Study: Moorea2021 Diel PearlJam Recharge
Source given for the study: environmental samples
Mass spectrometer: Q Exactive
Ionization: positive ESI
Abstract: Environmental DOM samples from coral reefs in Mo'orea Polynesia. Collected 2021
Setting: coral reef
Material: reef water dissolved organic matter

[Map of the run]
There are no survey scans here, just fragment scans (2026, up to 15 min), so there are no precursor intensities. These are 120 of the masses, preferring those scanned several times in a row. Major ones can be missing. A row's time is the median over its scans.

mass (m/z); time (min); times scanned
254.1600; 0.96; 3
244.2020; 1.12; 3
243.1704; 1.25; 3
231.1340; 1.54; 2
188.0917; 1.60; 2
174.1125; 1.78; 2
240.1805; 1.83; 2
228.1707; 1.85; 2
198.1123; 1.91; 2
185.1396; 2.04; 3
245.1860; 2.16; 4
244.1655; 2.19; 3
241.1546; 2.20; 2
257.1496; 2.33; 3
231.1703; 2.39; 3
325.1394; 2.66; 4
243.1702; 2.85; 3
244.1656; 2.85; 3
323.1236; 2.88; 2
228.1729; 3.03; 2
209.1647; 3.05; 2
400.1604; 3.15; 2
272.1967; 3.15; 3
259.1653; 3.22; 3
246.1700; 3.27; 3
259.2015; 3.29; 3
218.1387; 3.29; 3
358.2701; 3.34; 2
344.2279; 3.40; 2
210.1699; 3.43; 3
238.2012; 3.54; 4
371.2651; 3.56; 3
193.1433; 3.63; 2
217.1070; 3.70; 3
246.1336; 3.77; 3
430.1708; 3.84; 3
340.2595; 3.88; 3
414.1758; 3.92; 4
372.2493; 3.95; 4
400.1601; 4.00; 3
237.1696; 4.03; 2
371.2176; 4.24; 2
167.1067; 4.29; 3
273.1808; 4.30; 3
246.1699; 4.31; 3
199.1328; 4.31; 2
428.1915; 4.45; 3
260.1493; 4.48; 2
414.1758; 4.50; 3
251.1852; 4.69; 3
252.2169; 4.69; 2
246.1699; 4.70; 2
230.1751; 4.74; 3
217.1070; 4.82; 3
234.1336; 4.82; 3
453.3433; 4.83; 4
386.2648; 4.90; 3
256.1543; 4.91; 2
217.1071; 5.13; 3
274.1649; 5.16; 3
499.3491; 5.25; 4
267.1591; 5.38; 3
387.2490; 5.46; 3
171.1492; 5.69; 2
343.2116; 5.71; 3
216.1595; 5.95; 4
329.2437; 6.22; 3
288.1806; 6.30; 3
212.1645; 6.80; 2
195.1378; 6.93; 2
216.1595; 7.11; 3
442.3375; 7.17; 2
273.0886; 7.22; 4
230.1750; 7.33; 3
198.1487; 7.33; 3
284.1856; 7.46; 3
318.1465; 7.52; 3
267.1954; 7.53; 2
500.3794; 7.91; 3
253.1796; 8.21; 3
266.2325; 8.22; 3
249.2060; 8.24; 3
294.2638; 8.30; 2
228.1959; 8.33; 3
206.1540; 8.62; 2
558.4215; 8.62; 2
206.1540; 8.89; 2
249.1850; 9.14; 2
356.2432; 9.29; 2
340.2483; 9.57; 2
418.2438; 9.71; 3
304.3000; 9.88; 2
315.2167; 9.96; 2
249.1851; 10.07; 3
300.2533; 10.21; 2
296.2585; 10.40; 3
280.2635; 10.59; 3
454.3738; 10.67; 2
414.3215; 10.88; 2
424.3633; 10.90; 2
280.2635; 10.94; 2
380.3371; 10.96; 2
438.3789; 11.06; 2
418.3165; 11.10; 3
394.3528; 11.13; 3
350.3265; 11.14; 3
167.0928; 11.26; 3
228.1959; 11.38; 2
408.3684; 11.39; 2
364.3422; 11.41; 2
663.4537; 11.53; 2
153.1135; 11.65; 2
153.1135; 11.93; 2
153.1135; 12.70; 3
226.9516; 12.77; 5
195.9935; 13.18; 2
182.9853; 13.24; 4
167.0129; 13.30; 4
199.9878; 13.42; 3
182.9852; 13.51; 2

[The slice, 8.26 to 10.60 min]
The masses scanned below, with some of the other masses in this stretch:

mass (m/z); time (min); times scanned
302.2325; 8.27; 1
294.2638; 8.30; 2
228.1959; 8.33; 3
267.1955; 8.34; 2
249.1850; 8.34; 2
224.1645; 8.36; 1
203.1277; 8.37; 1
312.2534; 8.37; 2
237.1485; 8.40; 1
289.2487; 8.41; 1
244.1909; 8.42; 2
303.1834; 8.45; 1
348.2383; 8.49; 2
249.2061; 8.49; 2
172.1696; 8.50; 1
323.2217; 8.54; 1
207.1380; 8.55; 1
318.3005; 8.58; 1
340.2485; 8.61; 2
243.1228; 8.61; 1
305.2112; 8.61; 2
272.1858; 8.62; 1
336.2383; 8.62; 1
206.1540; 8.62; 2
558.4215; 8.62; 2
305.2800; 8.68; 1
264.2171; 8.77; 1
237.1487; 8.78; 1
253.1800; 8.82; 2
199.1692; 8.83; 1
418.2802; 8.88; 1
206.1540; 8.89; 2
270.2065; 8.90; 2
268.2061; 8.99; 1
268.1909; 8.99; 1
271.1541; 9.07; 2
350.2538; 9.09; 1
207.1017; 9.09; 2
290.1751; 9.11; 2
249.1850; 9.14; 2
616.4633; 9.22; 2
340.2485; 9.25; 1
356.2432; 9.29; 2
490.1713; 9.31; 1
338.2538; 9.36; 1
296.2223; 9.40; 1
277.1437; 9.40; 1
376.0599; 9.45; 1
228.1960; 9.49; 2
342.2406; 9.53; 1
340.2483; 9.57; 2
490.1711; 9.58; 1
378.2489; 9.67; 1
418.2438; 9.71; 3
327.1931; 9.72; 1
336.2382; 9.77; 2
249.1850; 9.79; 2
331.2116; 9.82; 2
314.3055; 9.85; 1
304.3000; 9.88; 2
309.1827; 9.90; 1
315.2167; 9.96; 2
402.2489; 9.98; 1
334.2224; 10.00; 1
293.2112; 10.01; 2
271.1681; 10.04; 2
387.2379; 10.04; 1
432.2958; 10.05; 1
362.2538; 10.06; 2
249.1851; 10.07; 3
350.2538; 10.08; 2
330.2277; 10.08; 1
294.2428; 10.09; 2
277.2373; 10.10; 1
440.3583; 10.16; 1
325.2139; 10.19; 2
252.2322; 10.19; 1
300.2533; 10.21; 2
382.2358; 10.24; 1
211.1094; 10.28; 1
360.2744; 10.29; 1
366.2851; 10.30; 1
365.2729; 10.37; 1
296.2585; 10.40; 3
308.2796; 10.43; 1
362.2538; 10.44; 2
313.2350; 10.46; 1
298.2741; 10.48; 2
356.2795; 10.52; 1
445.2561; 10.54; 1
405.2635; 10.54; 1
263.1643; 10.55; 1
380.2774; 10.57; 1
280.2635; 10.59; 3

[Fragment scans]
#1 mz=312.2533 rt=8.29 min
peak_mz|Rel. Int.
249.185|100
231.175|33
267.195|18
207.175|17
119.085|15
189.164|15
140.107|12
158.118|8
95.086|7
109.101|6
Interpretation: Neutral losses: C2H7N to 267.195. C18H34NO3+; most likely C18H30O3 as [M+NH4]+. No structure assigned.

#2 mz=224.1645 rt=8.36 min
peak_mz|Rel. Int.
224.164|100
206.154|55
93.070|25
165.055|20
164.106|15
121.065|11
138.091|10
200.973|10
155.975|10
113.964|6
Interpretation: Neutral losses: H2O to 206.154. C13H22NO2+; most likely C13H21NO2 as [M+H]+. No structure assigned.

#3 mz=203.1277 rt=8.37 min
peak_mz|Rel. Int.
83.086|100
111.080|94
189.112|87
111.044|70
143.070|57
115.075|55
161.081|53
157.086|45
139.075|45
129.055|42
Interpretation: Neutral losses: C3H6 to 161.081, C2H6O to 157.086. Fragments: 189.112 C9H17O4+, 111.080 C7H11O+, 83.086 C6H11+. C10H19O4+; most likely C10H18O4 as [M+H]+. No structure assigned.

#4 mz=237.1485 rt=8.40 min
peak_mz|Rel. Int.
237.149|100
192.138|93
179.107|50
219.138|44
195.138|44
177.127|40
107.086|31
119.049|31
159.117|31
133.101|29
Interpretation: Neutral losses: H2O to 219.138, C2H2O to 195.138, C2H4O2 to 177.127. C14H21O3+; most likely C14H20O3 as [M+H]+. No structure assigned.
Structure candidates for C14H20O3 [M+H]+, most likely first: CC(=O)C=C(C)C12OOC(C=C1C)CC2(C)C (0.10); none of these (0.90)

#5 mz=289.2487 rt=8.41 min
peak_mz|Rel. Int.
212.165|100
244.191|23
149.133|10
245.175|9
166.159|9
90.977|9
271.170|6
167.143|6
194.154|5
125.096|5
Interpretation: Neutral losses: C2H7N to 244.191. Assigned ions: 244.191 C13H26NO3+, 212.165 C12H22NO2+, 194.154 C12H20NO+, 149.133 C11H17+. Best ion formula, uncertain: C15H33N2O3+.

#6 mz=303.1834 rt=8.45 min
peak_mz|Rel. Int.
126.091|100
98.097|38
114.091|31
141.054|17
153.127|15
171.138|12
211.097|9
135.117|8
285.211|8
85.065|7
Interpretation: By mass alone: 171.138 C10H19O2+, 153.127 C10H17O+, 126.091 C7H12NO+, 114.091 C6H12NO+, 98.097 C6H12N+.

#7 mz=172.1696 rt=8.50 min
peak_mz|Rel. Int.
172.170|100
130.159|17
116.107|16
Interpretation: Neutral losses: C2H2O to 130.159, C4H8 to 116.107. Assigned product ions: 130.159 C8H20N+, 116.107 C6H14NO+. C10H22NO+; most likely C10H21NO as [M+H]+. No structure assigned. Class: Carboxylic acids and derivatives.
Structure candidates for C10H21NO [M+H]+, most likely first: N,N-Dibutylacetamide, CCCCN(CCCC)C(C)=O (0.39); none of these (0.61)

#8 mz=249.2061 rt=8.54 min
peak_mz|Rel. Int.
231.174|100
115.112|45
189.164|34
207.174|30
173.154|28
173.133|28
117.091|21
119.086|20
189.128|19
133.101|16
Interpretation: Best ion formula, uncertain: C13H29O4+. A better scan would help confirm this.

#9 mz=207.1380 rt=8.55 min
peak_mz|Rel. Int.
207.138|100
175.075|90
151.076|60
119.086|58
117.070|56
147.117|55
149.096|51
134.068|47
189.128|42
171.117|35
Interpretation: Neutral losses: H2O to 189.128, 2 H2O to 171.117, C4H8 to 151.076, C2H4O2 to 147.117. Peaks explained: 189.128 C13H17O+, 151.076 C9H11O2+, 149.096 C10H13O+, 147.117 C11H15+, 119.086 C9H11+, 117.070 C9H9+. C13H19O2+; most likely C13H18O2 as [M+H]+. No structure assigned.

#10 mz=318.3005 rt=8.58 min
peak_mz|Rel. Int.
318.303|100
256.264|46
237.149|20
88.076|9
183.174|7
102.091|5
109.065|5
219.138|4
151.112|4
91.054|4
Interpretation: By mass alone: 109.065 C7H9O+, 102.091 C5H12NO+, 91.054 C7H7+, 88.076 C4H10NO+.

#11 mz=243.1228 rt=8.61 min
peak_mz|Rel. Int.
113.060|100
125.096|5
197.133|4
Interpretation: Best ion formula, uncertain: C12H19O5+. This ion alone may not settle the call.

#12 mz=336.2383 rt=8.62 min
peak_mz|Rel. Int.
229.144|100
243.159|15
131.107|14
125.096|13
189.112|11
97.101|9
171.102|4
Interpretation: Fragments: 243.159 C13H23O4+, 189.112 C9H17O4+, 171.102 C9H15O3+, 131.107 C7H15O2+, 125.096 C8H13O+, 97.101 C7H13+. C16H34NO6+; most likely C16H30O6 as [M+NH4]+. No structure assigned. Much of the strong signal is not assigned to this ion.

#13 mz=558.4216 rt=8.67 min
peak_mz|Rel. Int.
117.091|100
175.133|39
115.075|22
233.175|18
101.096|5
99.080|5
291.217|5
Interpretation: Tentatively PPG (9), CC(O)COC(C)COC(C)COC(C)COC(C)COC(C)COC(C)COC(C)COC(C)CO (C27H56O10, [M+NH4]+). Class: Organooxygen compounds.
Structure candidates for C27H56O10 [M+NH4]+, most likely first: PPG (9), CC(O)COC(C)COC(C)COC(C)COC(C)COC(C)COC(C)COC(C)COC(C)CO (0.67); none of these (0.33)

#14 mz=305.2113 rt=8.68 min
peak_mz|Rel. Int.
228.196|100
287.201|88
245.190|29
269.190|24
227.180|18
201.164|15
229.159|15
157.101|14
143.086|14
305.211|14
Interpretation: Neutral losses: H2O to 287.201, 2 H2O to 269.190, C2H4O2 to 245.190. Fragment formulas: 287.201 C19H27O2+, 269.190 C19H25O+, 245.190 C17H25O+, 227.180 C17H23+. Ion formula C19H29O3+; adduct and structure open.

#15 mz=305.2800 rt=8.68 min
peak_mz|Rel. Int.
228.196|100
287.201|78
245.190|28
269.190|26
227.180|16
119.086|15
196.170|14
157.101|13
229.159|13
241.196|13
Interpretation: Not annotated.

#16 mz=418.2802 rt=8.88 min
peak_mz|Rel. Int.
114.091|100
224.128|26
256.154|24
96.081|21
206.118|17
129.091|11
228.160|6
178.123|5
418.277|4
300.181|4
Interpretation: Assigned ions: 256.154 C13H22NO4+, 224.128 C12H18NO3+, 206.118 C12H16NO2+, 129.091 C7H13O2+, 114.091 C6H12NO+, 96.081 C6H10N+. C21H40NO7+; most likely C21H39NO7 as [M+H]+. No structure assigned.

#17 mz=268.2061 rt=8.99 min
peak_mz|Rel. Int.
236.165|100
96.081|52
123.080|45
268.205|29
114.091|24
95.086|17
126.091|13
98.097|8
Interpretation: By mass alone: 98.097 C6H12N+, 96.081 C6H10N+, 95.086 C7H11+.

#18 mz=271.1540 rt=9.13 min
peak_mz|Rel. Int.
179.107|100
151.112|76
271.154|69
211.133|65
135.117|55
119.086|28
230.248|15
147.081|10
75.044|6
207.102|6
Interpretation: Ion formula C14H23O5+; adduct and structure open.

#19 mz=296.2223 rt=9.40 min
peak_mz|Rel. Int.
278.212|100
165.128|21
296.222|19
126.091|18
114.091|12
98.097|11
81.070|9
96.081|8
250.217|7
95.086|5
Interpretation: Fragment formulas: 278.212 C17H28NO2+, 165.128 C11H17O+, 126.091 C7H12NO+, 114.091 C6H12NO+. Ion formula C17H30NO3+; adduct and structure open.

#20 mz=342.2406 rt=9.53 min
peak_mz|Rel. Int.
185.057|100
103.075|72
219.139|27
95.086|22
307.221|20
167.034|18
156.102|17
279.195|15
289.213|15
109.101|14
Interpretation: By mass alone: 156.102 C8H14NO2+, 109.101 C8H13+, 103.075 C5H11O2+, 95.086 C7H11+.

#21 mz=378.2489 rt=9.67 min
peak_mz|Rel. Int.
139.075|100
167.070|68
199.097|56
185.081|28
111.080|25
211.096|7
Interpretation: C18H36NO7+; most likely C18H32O7 as [M+NH4]+. No structure assigned.

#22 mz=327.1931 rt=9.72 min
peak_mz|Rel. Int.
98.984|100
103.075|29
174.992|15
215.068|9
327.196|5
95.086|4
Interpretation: Ion formula C19H28NaO3+; adduct and structure open. This ion alone may not settle the call.

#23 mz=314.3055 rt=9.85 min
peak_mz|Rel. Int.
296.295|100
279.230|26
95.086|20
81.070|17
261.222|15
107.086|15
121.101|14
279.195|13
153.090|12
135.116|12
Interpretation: Ion formula C19H40NO2+; adduct and structure open.

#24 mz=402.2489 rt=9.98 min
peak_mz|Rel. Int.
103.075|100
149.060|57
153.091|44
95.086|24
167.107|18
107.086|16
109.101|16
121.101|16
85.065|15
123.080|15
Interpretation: C20H36NO7+; most likely C20H32O7 as [M+NH4]+. No structure assigned.

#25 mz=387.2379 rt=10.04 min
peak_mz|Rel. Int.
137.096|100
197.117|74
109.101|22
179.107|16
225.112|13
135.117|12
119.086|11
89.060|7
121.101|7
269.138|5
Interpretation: Assigned product ions: 225.112 C12H17O4+, 197.117 C11H17O3+, 179.107 C11H15O2+, 137.096 C9H13O+, 135.117 C10H15+, 109.101 C8H13+. Best ion formula, uncertain: C20H35O7+.

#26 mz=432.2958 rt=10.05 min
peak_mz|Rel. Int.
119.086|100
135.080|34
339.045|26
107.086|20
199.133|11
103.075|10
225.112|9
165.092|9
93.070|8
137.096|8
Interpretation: Fragment formulas: 225.112 C12H17O4+, 199.133 C11H19O3+, 135.080 C9H11O+, 119.086 C9H11+, 107.086 C8H11+, 103.075 C5H11O2+. C22H42NO7+; most likely C22H38O7 as [M+NH4]+. No structure assigned.

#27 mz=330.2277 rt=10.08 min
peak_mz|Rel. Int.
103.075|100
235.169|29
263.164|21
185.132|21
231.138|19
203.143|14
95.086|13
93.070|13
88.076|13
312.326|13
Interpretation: Best ion formula, uncertain: C17H32NO5+.

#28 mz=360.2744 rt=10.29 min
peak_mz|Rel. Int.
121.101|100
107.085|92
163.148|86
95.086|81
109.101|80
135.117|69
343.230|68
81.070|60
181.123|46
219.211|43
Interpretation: Best ion formula, uncertain: C19H38NO5+.

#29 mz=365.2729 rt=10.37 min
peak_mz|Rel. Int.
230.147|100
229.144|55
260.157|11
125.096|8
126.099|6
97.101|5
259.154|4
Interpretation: By mass alone: 125.096 C8H13O+, 97.101 C7H13+.

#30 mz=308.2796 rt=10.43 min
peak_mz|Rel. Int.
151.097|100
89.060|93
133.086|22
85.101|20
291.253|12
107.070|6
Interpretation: Neutral losses: NH3 to 291.253. Assigned product ions: 291.253 C16H35O4+, 151.097 C6H15O4+, 107.070 C4H11O3+, 85.101 C6H13+. [M+NH4]+ of C16H34O4; a weak lead is 2-[2-(2-decoxyethoxy)ethoxy]ethanol, CCCCCCCCCCOCCOCCOCCO or something close to it. Class: Organooxygen compounds.

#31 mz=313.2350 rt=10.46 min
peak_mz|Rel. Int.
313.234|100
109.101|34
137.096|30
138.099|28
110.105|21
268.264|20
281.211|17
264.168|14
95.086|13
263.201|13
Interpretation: Comes out with scan 30, and the two masses fit one molecule, C16H34O4, as [M+NH4]+ there and [M+Na]+ here. That would make the ion C16H34NaO4+.

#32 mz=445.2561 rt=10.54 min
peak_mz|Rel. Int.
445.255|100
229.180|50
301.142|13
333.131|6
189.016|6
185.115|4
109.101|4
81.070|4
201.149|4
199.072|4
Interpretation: C24H38NaO6+; most likely C24H38O6 as [M+Na]+. No structure assigned.

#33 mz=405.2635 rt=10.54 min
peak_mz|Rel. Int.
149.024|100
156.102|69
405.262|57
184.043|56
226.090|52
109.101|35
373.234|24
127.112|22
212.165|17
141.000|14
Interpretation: C24H37O5+; most likely C24H36O5 as [M+H]+. No structure assigned.

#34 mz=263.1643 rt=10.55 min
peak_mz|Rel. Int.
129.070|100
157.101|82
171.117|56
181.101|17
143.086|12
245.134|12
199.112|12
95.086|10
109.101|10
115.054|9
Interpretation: C16H23O3+; most likely C16H22O3 as [M+H]+. No structure assigned.

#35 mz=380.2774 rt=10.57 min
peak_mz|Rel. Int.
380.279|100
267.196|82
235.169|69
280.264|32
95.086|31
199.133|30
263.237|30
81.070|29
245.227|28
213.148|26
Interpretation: Best ion formula, uncertain: C20H39NNaO4+. This ion alone may not settle the call.

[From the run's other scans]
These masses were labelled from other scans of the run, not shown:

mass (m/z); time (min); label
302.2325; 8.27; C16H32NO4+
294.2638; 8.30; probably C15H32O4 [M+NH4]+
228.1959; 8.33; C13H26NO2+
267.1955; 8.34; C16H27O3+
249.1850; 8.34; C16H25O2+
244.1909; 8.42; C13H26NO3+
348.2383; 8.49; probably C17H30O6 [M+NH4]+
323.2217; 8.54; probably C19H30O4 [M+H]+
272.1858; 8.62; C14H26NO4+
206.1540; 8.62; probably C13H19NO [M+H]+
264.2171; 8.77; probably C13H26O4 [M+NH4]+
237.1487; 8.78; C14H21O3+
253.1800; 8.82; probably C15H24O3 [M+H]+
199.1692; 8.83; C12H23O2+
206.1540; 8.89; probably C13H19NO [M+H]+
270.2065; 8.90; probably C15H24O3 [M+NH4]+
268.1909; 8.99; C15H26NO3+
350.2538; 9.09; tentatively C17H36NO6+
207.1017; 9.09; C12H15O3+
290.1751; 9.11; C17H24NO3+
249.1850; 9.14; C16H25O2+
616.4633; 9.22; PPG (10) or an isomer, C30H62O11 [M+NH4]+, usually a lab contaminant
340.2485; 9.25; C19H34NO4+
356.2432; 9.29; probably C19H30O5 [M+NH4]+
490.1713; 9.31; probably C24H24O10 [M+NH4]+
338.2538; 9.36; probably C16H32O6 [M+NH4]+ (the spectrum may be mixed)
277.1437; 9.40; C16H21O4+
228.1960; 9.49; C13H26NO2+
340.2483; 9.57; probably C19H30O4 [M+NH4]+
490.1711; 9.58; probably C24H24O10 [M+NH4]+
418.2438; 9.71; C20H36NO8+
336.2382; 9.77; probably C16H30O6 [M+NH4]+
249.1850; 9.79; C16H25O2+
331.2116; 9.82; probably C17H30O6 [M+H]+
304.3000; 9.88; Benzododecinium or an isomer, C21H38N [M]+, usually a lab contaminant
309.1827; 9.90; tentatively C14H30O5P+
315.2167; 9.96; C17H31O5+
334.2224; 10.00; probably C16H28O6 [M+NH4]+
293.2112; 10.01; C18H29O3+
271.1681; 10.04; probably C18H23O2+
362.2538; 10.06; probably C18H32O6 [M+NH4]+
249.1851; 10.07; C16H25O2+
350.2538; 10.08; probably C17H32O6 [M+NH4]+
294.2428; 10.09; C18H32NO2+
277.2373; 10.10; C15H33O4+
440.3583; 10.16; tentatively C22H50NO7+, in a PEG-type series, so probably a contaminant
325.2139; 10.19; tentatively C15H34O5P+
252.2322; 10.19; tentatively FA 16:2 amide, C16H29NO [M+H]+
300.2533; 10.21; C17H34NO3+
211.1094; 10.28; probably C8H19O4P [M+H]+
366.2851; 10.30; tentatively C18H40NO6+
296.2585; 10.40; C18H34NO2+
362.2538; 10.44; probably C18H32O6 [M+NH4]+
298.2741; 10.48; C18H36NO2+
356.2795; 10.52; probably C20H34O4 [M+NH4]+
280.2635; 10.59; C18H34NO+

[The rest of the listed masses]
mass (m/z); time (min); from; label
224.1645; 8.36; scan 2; probably C13H21NO2 [M+H]+
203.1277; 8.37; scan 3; probably C10H18O4 [M+H]+
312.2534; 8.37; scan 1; probably C18H30O3 [M+NH4]+
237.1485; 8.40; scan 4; probably C14H20O3 [M+H]+
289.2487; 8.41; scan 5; tentatively C15H33N2O3+
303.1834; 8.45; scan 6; unknown
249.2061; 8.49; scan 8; tentatively C13H29O4+
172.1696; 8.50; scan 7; probably C10H21NO [M+H]+
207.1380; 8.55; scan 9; probably C13H18O2 [M+H]+
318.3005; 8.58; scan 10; unknown
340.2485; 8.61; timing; probably [M+NH4]+ of the molecule that gives 323.2217 (C19H30O4)
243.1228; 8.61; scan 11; tentatively C12H19O5+
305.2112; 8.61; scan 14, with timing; probably [M+H-H2O]+ of the molecule that gives 323.2217 (C19H30O4)
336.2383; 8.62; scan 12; probably C16H30O6 [M+NH4]+ (the spectrum may be mixed)
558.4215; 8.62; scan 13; tentatively PPG (9), C27H56O10 [M+NH4]+, usually a lab contaminant
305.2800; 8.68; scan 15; unknown
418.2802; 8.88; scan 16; probably C21H39NO7 [M+H]+
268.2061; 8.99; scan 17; unknown
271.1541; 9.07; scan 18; C14H23O5+
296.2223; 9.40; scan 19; C17H30NO3+
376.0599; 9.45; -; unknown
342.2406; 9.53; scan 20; unknown
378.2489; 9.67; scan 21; probably C18H32O7 [M+NH4]+
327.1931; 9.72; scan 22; probably C19H28NaO3+
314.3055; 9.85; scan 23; C19H40NO2+
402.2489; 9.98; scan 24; probably C20H32O7 [M+NH4]+
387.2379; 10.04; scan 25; tentatively C20H35O7+
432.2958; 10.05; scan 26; probably C22H38O7 [M+NH4]+
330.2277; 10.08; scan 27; tentatively C17H32NO5+
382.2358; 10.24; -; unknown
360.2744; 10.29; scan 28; tentatively C19H38NO5+
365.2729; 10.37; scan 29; unknown
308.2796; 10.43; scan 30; tentatively 2-[2-(2-decoxyethoxy)ethoxy]ethanol or an isomer, C16H34O4 [M+NH4]+, usually a lab contaminant
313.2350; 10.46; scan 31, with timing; probably [M+Na]+ of the molecule that gives 308.2796 (tentatively 2-[2-(2-decoxyethoxy)ethoxy]ethanol or an isomer), usually a lab contaminant
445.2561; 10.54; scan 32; probably C24H38O6 [M+Na]+
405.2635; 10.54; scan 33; probably C24H36O5 [M+H]+
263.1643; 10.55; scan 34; probably C16H22O3 [M+H]+
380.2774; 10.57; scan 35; tentatively C20H39NNaO4+

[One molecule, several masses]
- At 8.54 min, 3 masses probably come from one molecule, C19H30O4: 323.2217 [M+H]+, 340.2485 [M+NH4]+ and 305.2112 [M+H-H2O]+.
- At 10.43 min, 2 masses probably come from one molecule, tentatively 2-[2-(2-decoxyethoxy)ethoxy]ethanol or an isomer (C16H34O4), usually a lab contaminant: 308.2796 [M+NH4]+ and 313.2350 [M+Na]+.